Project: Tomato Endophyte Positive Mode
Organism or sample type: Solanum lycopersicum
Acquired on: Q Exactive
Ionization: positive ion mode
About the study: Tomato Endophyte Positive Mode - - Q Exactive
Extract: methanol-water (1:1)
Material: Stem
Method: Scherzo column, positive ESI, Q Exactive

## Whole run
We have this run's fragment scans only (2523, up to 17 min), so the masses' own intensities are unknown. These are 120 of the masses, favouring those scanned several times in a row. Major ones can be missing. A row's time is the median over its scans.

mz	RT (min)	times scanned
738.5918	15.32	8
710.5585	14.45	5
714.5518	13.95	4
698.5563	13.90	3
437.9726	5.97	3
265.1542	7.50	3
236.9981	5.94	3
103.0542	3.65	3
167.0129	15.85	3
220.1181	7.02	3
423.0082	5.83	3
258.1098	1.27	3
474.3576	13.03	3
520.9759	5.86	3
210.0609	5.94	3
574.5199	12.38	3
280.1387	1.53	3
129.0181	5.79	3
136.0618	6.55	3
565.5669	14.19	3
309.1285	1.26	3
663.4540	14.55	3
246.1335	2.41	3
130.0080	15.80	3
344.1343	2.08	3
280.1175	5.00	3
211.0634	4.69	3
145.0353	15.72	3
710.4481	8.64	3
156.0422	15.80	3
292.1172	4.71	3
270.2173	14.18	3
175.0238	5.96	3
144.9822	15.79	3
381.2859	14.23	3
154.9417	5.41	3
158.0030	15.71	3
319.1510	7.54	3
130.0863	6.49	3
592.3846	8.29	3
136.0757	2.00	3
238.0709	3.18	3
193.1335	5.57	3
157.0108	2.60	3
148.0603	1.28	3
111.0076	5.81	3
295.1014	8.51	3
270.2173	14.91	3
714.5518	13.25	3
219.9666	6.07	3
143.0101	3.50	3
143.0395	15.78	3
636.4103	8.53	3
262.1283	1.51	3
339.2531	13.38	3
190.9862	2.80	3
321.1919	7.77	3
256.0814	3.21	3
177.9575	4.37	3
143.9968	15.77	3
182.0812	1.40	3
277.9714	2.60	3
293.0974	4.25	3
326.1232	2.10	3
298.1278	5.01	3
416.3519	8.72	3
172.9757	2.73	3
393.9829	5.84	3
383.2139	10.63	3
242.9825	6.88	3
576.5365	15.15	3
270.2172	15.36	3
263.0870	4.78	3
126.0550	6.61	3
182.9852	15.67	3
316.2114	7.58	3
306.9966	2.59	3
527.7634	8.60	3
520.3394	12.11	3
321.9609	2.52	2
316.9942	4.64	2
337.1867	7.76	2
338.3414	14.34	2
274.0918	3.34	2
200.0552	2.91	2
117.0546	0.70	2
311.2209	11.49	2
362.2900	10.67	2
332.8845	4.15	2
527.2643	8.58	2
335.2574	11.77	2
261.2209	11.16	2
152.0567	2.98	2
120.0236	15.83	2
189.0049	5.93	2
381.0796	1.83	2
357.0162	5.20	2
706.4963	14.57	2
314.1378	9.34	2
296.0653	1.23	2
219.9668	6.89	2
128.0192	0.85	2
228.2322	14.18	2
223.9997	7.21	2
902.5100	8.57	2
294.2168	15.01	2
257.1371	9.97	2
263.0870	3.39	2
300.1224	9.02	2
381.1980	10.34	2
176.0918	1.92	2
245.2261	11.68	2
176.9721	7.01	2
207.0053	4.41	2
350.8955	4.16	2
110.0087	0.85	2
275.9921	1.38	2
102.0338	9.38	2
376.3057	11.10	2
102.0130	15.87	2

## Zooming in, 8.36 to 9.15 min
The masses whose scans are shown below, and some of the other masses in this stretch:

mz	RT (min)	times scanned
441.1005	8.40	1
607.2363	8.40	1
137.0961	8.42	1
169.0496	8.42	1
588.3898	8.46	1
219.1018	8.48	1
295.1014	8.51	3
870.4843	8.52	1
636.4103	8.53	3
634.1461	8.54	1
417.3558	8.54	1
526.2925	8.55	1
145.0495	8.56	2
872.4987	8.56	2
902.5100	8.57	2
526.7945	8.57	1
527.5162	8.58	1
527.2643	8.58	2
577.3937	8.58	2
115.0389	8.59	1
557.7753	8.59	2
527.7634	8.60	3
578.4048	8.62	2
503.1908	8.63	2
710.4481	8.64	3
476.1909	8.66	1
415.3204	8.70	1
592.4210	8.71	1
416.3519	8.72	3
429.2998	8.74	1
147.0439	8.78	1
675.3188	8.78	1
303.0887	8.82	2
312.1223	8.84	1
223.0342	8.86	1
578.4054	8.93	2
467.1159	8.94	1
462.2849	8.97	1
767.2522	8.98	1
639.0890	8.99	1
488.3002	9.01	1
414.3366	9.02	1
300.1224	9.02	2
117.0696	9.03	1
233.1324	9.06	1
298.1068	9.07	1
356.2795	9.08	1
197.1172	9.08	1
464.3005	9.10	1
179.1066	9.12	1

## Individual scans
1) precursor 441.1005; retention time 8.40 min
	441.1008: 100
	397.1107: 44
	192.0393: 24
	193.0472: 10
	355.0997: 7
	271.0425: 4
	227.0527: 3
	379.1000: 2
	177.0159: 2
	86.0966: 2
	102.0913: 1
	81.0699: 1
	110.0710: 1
Ion C17H22NaO12+, likely [M+Na]+ of C17H22O12; structure open. Confidence 0.98. Likely class: Organooxygen compounds.
Peak assignments: 441.1008: precursor | 397.1107: C16H22NaO10+ (loss of CO2) | 379.1000: C16H20NaO9+ (loss of CH2O3) | 355.0997: C14H20NaO9+ (loss of C3H2O3) | 271.0425: C9H12NaO8+ (loss of C8H10O4) | 227.0527: C8H12NaO6+ | 193.0472: C8H10NaO4+ | 192.0393: C8H9NaO4+• | 177.0159: C7H6NaO4+
Structure candidates for C17H22O12 [M+Na]+, most likely first: COc1cc(O)cc(OC)c1OC1OC(COC(=O)CC(=O)O)C(O)C(O)C1O (in silico): 0.13 | COc1cc(OC2OC(COC(=O)CC(=O)O)C(O)C(O)C2O)cc(OC)c1O (in silico): 0.11 | not listed: 0.76

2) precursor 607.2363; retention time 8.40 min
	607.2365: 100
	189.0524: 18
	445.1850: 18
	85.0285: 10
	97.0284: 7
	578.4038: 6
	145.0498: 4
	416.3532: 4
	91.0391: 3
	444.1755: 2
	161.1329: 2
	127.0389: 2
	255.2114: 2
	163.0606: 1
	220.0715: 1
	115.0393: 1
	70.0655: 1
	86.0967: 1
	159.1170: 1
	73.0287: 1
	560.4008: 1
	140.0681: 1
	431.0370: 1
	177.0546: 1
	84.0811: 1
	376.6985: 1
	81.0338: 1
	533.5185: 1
Best ion formula, uncertain: C28H40NaO13+. Confidence 0.80.
Peak assignments: 607.2365: precursor | 444.1755: C22H29NaO8+• | 255.2114: C19H27+ | 189.0524: C9H10NaO3+ | 177.0546: C10H9O3+ | 163.0606: C6H11O5+ | 161.1329: C12H17+ | 159.1170: C12H15+ | 145.0498: C6H9O4+ | 127.0389: C6H7O3+ | 115.0393: C5H7O3+ | 97.0284: C5H5O2+ | 91.0391: C3H7O3+ | 85.0285: C4H5O2+ | 81.0338: C5H5O+ | 73.0287: C3H5O2+
Structure candidates for C28H40O13 [M+Na]+, most likely first: COc1cc(CC(CO)C(CO)Cc2cc(OC)c(OC3OC(CO)C(O)C(O)C3O)c(OC)c2)cc(OC)c1O: 0.14 | not listed: 0.86

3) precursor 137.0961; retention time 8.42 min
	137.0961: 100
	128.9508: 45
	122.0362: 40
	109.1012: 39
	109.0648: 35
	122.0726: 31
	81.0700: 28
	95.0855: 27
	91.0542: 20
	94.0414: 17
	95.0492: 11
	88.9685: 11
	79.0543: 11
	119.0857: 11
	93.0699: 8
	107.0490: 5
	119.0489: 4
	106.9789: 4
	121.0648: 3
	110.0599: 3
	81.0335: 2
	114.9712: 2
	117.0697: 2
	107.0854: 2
Ion C9H13O+, likely [M+H]+ of C9H12O; structure open. Confidence 0.92.
Peak assignments: 137.0961: precursor | 122.0726: C8H10O+• | 121.0648: C8H9O+ (loss of CH4) | 119.0857: C9H11+ (loss of H2O) | 109.1012: C8H13+ (loss of CO) | 109.0648: C7H9O+ (loss of C2H4) | 107.0490: C7H7O+ (loss of C2H6) | 95.0855: C7H11+ (loss of C2H2O) | 95.0492: C6H7O+ (loss of C3H6) | 94.0414: C6H6O+• | 93.0699: C7H9+ (loss of C2H4O) | 91.0542: C7H7+ (loss of C2H6O) | 81.0700: C6H9+ (loss of C3H4O) | 79.0543: C6H7+ (loss of C3H6O)
Structure candidates for C9H12O [M+H]+, most likely first: Mesitol, Cc1cc(C)c(O)c(C)c1: 0.22 | 2,4,4-trimethylcyclohexa-2,5-dien-1-one, CC1=CC(C)(C)C=CC1=O: 0.20 | 2,3,6-Trimethylphenol, Cc1ccc(C)c(O)c1C: 0.06 | 3,4,5-trimethylphenol, Cc1cc(O)cc(C)c1C: 0.05 | 2,3,5-trimethylphenol, Cc1cc(C)c(C)c(O)c1: 0.04 | not listed: 0.43

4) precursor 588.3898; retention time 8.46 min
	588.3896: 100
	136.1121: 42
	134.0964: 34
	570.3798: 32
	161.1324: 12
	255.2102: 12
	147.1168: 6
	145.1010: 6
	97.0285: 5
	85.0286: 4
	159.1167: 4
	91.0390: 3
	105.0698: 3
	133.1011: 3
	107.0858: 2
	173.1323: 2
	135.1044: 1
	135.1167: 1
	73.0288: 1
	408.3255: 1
Composition C34H54NO7+; not identified further. Confidence 0.97.
Peak assignments: 588.3896: precursor | 570.3798: C34H52NO6+ (loss of H2O) | 255.2102: C19H27+ | 161.1324: C12H17+ | 159.1167: C12H15+ | 147.1168: C11H15+ | 145.1010: C11H13+ | 136.1121: C9H14N+ | 134.0964: C9H12N+ | 133.1011: C10H13+ | 107.0858: C8H11+ | 105.0698: C8H9+ | 97.0285: C5H5O2+ | 91.0390: C3H7O3+ | 85.0286: C4H5O2+

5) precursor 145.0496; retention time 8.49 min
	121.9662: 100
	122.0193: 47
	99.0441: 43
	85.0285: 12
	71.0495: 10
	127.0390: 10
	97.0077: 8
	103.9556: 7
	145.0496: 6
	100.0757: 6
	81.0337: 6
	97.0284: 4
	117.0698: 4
Composition C6H9O4+; not identified further. Much of the strong signal is not assigned to this ion.

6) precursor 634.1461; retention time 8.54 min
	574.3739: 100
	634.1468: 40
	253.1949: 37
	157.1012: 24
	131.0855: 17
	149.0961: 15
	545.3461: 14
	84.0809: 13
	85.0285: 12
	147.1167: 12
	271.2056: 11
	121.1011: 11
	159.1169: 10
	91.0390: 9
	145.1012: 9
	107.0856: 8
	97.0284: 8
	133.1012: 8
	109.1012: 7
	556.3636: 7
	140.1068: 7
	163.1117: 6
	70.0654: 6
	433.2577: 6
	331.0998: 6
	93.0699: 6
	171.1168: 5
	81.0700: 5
Fragments with one fitting formula: 171.1168 C13H15+, 163.1117 C11H15O+, 159.1169 C12H15+, 157.1012 C12H13+, 149.0961 C10H13O+, 147.1167 C11H15+, 145.1012 C11H13+, 133.1012 C10H13+, 131.0855 C10H11+, 121.1011 C9H13+, 109.1012 C8H13+, 107.0856 C8H11+, 97.0284 C5H5O2+, 93.0699 C7H9+, 91.0390 C3H7O3+, 85.0285 C4H5O2+, 84.0809 C5H10N+, 81.0700 C6H9+, 70.0654 C4H8N+.

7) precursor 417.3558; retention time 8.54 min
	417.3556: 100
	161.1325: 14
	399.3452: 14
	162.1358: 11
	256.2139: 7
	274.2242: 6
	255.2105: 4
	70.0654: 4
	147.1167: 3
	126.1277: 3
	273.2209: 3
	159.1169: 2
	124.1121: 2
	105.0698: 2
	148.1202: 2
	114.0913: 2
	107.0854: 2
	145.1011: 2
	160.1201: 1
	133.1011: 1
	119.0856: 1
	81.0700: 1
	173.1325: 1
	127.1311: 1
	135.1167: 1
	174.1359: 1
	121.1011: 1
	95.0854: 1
Tentatively Tomatidine, CC1CCC2(NC1)OC1CC3C4CCC5CC(O)CCC5(C)C4CCC3(C)C1C2C (C27H45NO2, [M+H]+). The selected precursor is its M+1 isotope peak. Confidence 0.53.

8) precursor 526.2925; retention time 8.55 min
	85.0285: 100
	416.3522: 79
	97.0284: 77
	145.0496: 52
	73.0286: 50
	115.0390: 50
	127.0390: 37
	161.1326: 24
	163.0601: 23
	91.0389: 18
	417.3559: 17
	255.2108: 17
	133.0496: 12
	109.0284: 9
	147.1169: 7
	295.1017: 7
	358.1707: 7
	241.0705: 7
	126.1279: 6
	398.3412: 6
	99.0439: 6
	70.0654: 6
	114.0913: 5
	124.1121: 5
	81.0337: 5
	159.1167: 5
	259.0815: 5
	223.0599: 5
Fragments with one fitting formula: 161.1326 C12H17+, 147.1169 C11H15+, 127.0390 C6H7O3+, 126.1279 C8H16N+, 115.0390 C5H7O3+, 109.0284 C6H5O2+, 97.0284 C5H5O2+, 91.0389 C3H7O3+, 85.0285 C4H5O2+, 73.0286 C3H5O2+, 70.0654 C4H8N+.

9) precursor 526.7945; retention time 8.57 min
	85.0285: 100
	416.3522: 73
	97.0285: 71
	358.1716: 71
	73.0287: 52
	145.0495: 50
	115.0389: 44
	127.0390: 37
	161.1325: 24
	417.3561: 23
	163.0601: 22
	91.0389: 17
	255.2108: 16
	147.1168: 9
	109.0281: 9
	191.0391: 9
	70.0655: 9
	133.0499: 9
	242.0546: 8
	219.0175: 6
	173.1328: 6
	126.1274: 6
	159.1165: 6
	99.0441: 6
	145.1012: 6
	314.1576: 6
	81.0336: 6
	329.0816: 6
Fragments with one fitting formula: 173.1328 C13H17+, 161.1325 C12H17+, 159.1165 C12H15+, 147.1168 C11H15+, 145.1012 C11H13+, 127.0390 C6H7O3+, 126.1274 C8H16N+, 115.0389 C5H7O3+, 99.0441 C5H7O2+, 97.0285 C5H5O2+, 91.0389 C3H7O3+, 85.0285 C4H5O2+, 81.0336 C5H5O+, 73.0287 C3H5O2+, 70.0655 C4H8N+.

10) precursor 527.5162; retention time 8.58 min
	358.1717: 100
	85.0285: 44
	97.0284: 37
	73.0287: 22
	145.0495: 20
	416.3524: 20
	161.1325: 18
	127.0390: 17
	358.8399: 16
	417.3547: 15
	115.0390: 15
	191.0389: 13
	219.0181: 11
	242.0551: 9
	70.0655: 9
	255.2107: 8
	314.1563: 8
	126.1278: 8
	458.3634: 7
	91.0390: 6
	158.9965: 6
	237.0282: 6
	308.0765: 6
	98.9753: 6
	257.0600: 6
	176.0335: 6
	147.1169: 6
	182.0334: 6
Fragments with one fitting formula: 161.1325 C12H17+, 147.1169 C11H15+, 127.0390 C6H7O3+, 126.1278 C8H16N+, 115.0390 C5H7O3+, 97.0284 C5H5O2+, 91.0390 C3H7O3+, 85.0285 C4H5O2+, 73.0287 C3H5O2+, 70.0655 C4H8N+.

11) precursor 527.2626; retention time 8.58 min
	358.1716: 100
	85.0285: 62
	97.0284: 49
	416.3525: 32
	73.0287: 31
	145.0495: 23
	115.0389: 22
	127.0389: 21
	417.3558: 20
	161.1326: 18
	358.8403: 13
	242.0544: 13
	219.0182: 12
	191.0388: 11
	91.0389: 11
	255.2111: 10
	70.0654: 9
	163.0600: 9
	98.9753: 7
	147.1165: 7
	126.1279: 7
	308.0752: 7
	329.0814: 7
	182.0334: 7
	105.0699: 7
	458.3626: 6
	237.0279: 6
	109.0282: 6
Fragments with one fitting formula: 161.1326 C12H17+, 147.1165 C11H15+, 127.0389 C6H7O3+, 126.1279 C8H16N+, 115.0389 C5H7O3+, 105.0699 C8H9+, 97.0284 C5H5O2+, 91.0389 C3H7O3+, 85.0285 C4H5O2+, 73.0287 C3H5O2+, 70.0654 C4H8N+.

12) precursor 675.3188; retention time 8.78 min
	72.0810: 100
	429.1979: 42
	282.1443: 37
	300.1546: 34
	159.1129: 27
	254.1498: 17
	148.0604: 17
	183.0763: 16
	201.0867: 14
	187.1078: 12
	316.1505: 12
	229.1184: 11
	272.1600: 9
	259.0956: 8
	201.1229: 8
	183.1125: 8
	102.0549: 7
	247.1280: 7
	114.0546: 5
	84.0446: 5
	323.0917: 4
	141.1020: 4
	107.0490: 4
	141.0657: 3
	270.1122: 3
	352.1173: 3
Ion C28H47N6O13+, likely [M+H]+ of C28H46N6O13; structure open. Confidence 0.91.
Peak assignments: 316.1505: C13H22N3O6+ | 300.1546: C13H22N3O5+ | 282.1443: C13H20N3O4+ | 272.1600: C12H22N3O4+ | 259.0956: C15H15O4+ | 254.1498: C12H20N3O3+ | 247.1280: C10H19N2O5+ | 229.1184: C10H17N2O4+ | 201.1229: C9H17N2O3+ | 201.0867: C8H13N2O4+ | 187.1078: C8H15N2O3+ | 183.1125: C9H15N2O2+ | 183.0763: C8H11N2O3+ | 159.1129: C7H15N2O2+ | 148.0604: C5H10NO4+ | 114.0546: C5H8NO2+ | 102.0549: C4H8NO2+ | 84.0446: C4H6NO+ | 72.0810: C4H10N+
Structure candidates for C28H46N6O13 [M+H]+, most likely first: CC(=O)NC(C)C(=O)NC(CO)C(=O)NC(C(=O)NC(CCC(=O)O)C(=O)NC(C(=O)NC(CCC(=O)O)C(=O)O)C(C)C)C(C)C (in silico): 0.15 | not listed: 0.85

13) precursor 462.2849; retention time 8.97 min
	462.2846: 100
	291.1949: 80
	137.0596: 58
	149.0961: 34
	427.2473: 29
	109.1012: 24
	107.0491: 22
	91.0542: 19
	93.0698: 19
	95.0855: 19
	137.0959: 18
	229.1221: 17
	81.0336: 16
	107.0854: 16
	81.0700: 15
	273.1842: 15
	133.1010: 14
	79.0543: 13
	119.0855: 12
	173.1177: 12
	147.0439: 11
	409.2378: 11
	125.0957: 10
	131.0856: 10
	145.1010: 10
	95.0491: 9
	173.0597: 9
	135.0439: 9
Best ion formula, uncertain: C26H40NO6+. Confidence 0.78.
Peak assignments: 462.2846: precursor | 427.2473: C26H35O5+ (loss of H2O + NH3) | 409.2378: C26H33O4+ (loss of 2 H2O + NH3) | 291.1949: C18H27O3+ (loss of C8H13NO3) | 273.1842: C18H25O2+ (loss of C8H15NO4) | 229.1221: C15H17O2+ | 173.1177: C9H17O3+ | 173.0597: C11H9O2+ | 149.0961: C10H13O+ | 147.0439: C9H7O2+ | 145.1010: C11H13+ | 137.0959: C9H13O+ | 137.0596: C8H9O2+ | 135.0439: C8H7O2+ | 133.1010: C10H13+ | 131.0856: C10H11+ | 125.0957: C8H13O+ | 119.0855: C9H11+ | 109.1012: C8H13+ | 107.0854: C8H11+ | 107.0491: C7H7O+ | 95.0855: C7H11+ | 95.0491: C6H7O+ | 93.0698: C7H9+ | 91.0542: C7H7+ | 81.0700: C6H9+ | 81.0336: C5H5O+ | 79.0543: C6H7+

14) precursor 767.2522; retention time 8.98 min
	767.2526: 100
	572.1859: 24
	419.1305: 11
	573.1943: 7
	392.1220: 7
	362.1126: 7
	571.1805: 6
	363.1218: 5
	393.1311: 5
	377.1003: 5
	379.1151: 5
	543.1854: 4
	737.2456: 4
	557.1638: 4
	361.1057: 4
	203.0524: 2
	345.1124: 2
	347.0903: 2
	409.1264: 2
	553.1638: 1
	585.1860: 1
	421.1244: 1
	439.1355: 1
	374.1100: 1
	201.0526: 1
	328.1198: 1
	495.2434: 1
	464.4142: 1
Ion C37H44NaO16+, likely [M+Na]+ of C37H44O16; structure open. Confidence 0.97. Likely class: 2-arylbenzofuran flavonoids.
Peak assignments: 767.2526: precursor | 572.1859: C27H33NaO12+• | 439.1355: C22H24NaO8+ | 419.1305: C19H24NaO9+ | 393.1311: C21H22NaO6+ | 392.1220: C21H21NaO6+• | 379.1151: C20H20NaO6+ | 362.1126: C20H19NaO5+• | 345.1124: C22H17O4+ | 203.0524: C6H12NaO6+ | 201.0526: C10H10NaO3+

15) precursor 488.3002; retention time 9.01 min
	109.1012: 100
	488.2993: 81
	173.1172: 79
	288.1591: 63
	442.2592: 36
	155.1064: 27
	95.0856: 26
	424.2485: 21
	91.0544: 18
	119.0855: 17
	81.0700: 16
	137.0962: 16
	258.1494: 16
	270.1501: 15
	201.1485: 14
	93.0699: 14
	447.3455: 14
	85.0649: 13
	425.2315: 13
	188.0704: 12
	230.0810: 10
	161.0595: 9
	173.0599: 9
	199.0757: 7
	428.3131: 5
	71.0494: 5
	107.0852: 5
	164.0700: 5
Composition C28H42NO6+; not identified further. Confidence 0.95.
Peak assignments: 488.2993: precursor | 442.2592: C26H36NO5+ (loss of C2H6O) | 425.2315: C26H33O5+ | 424.2485: C26H34NO4+ | 288.1591: C17H22NO3+ | 270.1501: C17H20NO2+ | 258.1494: C16H20NO2+ | 230.0810: C13H12NO3+ | 201.1485: C11H21O3+ | 199.0757: C13H11O2+ | 188.0704: C11H10NO2+ | 173.1172: C9H17O3+ | 173.0599: C11H9O2+ | 164.0700: C9H10NO2+ | 161.0595: C10H9O2+ | 155.1064: C9H15O2+ | 137.0962: C9H13O+ | 119.0855: C9H11+ | 109.1012: C8H13+ | 107.0852: C8H11+ | 95.0856: C7H11+ | 93.0699: C7H9+ | 91.0544: C7H7+ | 85.0649: C5H9O+ | 81.0700: C6H9+ | 71.0494: C4H7O+

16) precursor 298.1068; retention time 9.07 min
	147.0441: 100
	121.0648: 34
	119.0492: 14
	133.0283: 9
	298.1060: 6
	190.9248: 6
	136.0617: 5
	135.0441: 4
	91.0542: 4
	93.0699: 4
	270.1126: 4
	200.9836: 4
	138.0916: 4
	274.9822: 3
Composition C17H16NO4+; not identified further. Confidence 0.99.
Peak assignments: 298.1060: precursor | 147.0441: C9H7O2+ (loss of C8H9NO2) | 135.0441: C8H7O2+ (loss of C9H9NO2) | 133.0283: C8H5O2+ (loss of C9H11NO2) | 121.0648: C8H9O+ (loss of C9H7NO3) | 119.0492: C8H7O+ (loss of C9H9NO3) | 93.0699: C7H9+ | 91.0542: C7H7+

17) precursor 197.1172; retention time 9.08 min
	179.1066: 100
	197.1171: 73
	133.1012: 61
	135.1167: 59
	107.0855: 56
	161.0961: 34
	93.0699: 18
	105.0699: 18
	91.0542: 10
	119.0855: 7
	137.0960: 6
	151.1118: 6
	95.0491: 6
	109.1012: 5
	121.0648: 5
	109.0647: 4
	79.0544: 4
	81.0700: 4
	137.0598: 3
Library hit: Loliolide; C11H16O3; [M+H]+; CC1(C)CC(O)CC2(C)OC(=O)C=C12.
Peak assignments: 197.1171: precursor | 179.1066: C11H15O2+ (loss of H2O) | 161.0961: C11H13O+ (loss of 2 H2O) | 151.1118: C10H15O+ (loss of CH2O2) | 137.0960: C9H13O+ (loss of C2H4O2) | 137.0598: C8H9O2+ (loss of C3H8O) | 135.1167: C10H15+ (loss of CH2O3) | 133.1012: C10H13+ (loss of CH2O2 + H2O) | 121.0648: C8H9O+ (loss of C3H8O2) | 119.0855: C9H11+ (loss of C2H6O3) | 109.1012: C8H13+ (loss of C3H4O3) | 109.0647: C7H9O+ (loss of C4H8O2) | 107.0855: C8H11+ (loss of C3H6O3) | 105.0699: C8H9+ (loss of C3H8O3) | 95.0491: C6H7O+ (loss of C5H10O2) | 93.0699: C7H9+ (loss of C4H8O3) | 91.0542: C7H7+ (loss of C4H10O3) | 81.0700: C6H9+ (loss of C5H8O3) | 79.0544: C6H7+ (loss of C5H10O3)

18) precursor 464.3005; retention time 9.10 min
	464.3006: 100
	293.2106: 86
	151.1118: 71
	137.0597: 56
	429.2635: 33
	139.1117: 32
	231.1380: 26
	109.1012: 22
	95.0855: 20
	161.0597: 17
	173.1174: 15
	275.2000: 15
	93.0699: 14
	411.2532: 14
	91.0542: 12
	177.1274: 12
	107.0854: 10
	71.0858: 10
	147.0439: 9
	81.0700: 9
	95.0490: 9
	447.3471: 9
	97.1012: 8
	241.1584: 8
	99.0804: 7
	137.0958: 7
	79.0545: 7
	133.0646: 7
Best ion formula, uncertain: C26H42NO6+. Confidence 0.74.
Peak assignments: 464.3006: precursor | 429.2635: C26H37O5+ (loss of H2O + NH3) | 411.2532: C26H35O4+ (loss of 2 H2O + NH3) | 293.2106: C18H29O3+ (loss of C8H13NO3) | 275.2000: C18H27O2+ (loss of C8H15NO4) | 241.1584: C17H21O+ | 231.1380: C15H19O2+ | 177.1274: C12H17O+ | 173.1174: C9H17O3+ | 161.0597: C10H9O2+ | 151.1118: C10H15O+ | 147.0439: C9H7O2+ | 139.1117: C9H15O+ | 137.0958: C9H13O+ | 137.0597: C8H9O2+ | 133.0646: C9H9O+ | 109.1012: C8H13+ | 107.0854: C8H11+ | 99.0804: C6H11O+ | 97.1012: C7H13+ | 95.0855: C7H11+ | 95.0490: C6H7O+ | 93.0699: C7H9+ | 91.0542: C7H7+ | 81.0700: C6H9+ | 79.0545: C6H7+ | 71.0858: C5H11+

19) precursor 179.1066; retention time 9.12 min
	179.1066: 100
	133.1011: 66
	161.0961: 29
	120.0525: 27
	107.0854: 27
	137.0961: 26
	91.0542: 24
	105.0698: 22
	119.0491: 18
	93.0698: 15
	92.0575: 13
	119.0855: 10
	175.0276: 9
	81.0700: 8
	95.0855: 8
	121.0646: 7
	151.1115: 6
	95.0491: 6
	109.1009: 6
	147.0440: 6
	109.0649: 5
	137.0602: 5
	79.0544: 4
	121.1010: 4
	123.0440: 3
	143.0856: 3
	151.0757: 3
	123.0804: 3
Appears at about the same time as scan 17, and together they fit one molecule, C11H16O3, as [M+H]+ there and [M+H-H2O]+ here. So this ion is probably C11H15O2+.
Peak assignments: 179.1066: precursor | 161.0961: C11H13O+ (loss of H2O) | 151.1115: C10H15O+ (loss of CO) | 151.0757: C9H11O2+ (loss of C2H4) | 143.0856: C11H11+ (loss of 2 H2O) | 137.0961: C9H13O+ (loss of C2H2O) | 137.0602: C8H9O2+ (loss of C3H6) | 133.1011: C10H13+ (loss of CH2O2) | 123.0804: C8H11O+ (loss of C3H4O) | 123.0440: C7H7O2+ (loss of C4H8) | 121.1010: C9H13+ (loss of C2H2O2) | 121.0646: C8H9O+ (loss of C3H6O) | 119.0855: C9H11+ (loss of C2H4O2) | 119.0491: C8H7O+ (loss of C3H8O) | 109.1009: C8H13+ (loss of C3H2O2) | 109.0649: C7H9O+ (loss of C4H6O) | 107.0854: C8H11+ (loss of C3H4O2) | 105.0698: C8H9+ (loss of C3H6O2) | 95.0855: C7H11+ (loss of C4H4O2) | 95.0491: C6H7O+ (loss of C5H8O) | 93.0698: C7H9+ (loss of C4H6O2) | 91.0542: C7H7+ (loss of C4H8O2) | 81.0700: C6H9+ (loss of C5H6O2) | 79.0544: C6H7+ (loss of C5H8O2)
Structure candidates, most likely first: Loliolide, CC1(C)CC(O)CC2(C)OC(=O)C=C12 as [M+H-H2O]+: 0.19 | 4a,7-dimethyl-6,8a-dihydro-5H-chromen-2-one, CC1=CC2OC(=O)C=CC2(C)CC1 as [M+H]+: 0.04 | not listed: 0.77

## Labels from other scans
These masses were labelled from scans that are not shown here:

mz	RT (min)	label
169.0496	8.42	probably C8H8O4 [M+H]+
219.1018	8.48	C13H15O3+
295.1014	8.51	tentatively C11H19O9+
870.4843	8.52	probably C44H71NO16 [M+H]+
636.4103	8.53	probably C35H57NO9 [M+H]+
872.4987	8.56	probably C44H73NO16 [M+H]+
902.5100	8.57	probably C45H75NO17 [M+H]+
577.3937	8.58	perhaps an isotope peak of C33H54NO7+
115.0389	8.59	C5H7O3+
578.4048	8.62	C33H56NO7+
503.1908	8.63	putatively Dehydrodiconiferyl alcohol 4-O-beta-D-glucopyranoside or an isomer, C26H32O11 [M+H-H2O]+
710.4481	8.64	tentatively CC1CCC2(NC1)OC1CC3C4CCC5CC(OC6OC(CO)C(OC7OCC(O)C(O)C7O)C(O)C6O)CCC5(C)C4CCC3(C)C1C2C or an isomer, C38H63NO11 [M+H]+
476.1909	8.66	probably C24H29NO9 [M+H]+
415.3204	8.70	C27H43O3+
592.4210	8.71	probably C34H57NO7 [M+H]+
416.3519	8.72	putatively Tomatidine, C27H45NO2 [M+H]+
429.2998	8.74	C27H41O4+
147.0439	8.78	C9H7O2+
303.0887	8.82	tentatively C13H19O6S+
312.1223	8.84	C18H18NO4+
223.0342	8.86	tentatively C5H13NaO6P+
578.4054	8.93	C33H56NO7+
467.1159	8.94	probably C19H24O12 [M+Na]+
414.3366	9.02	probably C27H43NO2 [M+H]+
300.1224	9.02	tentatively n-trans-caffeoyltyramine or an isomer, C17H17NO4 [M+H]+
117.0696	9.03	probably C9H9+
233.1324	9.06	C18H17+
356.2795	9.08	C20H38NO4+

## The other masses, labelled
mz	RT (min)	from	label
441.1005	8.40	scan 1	probably C17H22O12 [M+Na]+
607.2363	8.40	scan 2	tentatively C28H40NaO13+
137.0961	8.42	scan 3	probably C9H12O [M+H]+
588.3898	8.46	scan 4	C34H54NO7+
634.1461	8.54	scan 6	unknown
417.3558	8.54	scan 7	perhaps an isotope peak of C27H46NO2+
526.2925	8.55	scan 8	unknown
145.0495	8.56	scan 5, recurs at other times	probably C6H9O4+ (the spectrum may be mixed) (perhaps background, or a peak's tail)
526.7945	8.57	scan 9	unknown
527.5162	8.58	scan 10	unknown
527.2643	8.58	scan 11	unknown
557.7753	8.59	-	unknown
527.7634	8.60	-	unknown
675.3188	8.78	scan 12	probably C28H46N6O13 [M+H]+
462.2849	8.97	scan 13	tentatively C26H40NO6+
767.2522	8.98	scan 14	probably C37H44O16 [M+Na]+
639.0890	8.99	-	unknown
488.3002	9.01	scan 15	C28H42NO6+
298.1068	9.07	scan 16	C17H16NO4+
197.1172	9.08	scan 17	putatively Loliolide, C11H16O3 [M+H]+
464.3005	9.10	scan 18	tentatively C26H42NO6+
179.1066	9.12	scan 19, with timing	probably [M+H-H2O]+ of the molecule that gives 197.1172 (putatively Loliolide)

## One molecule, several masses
- At 9.08 min, 2 masses probably come from one molecule, putatively Loliolide (C11H16O3): 197.1172 [M+H]+ and 179.1066 [M+H-H2O]+.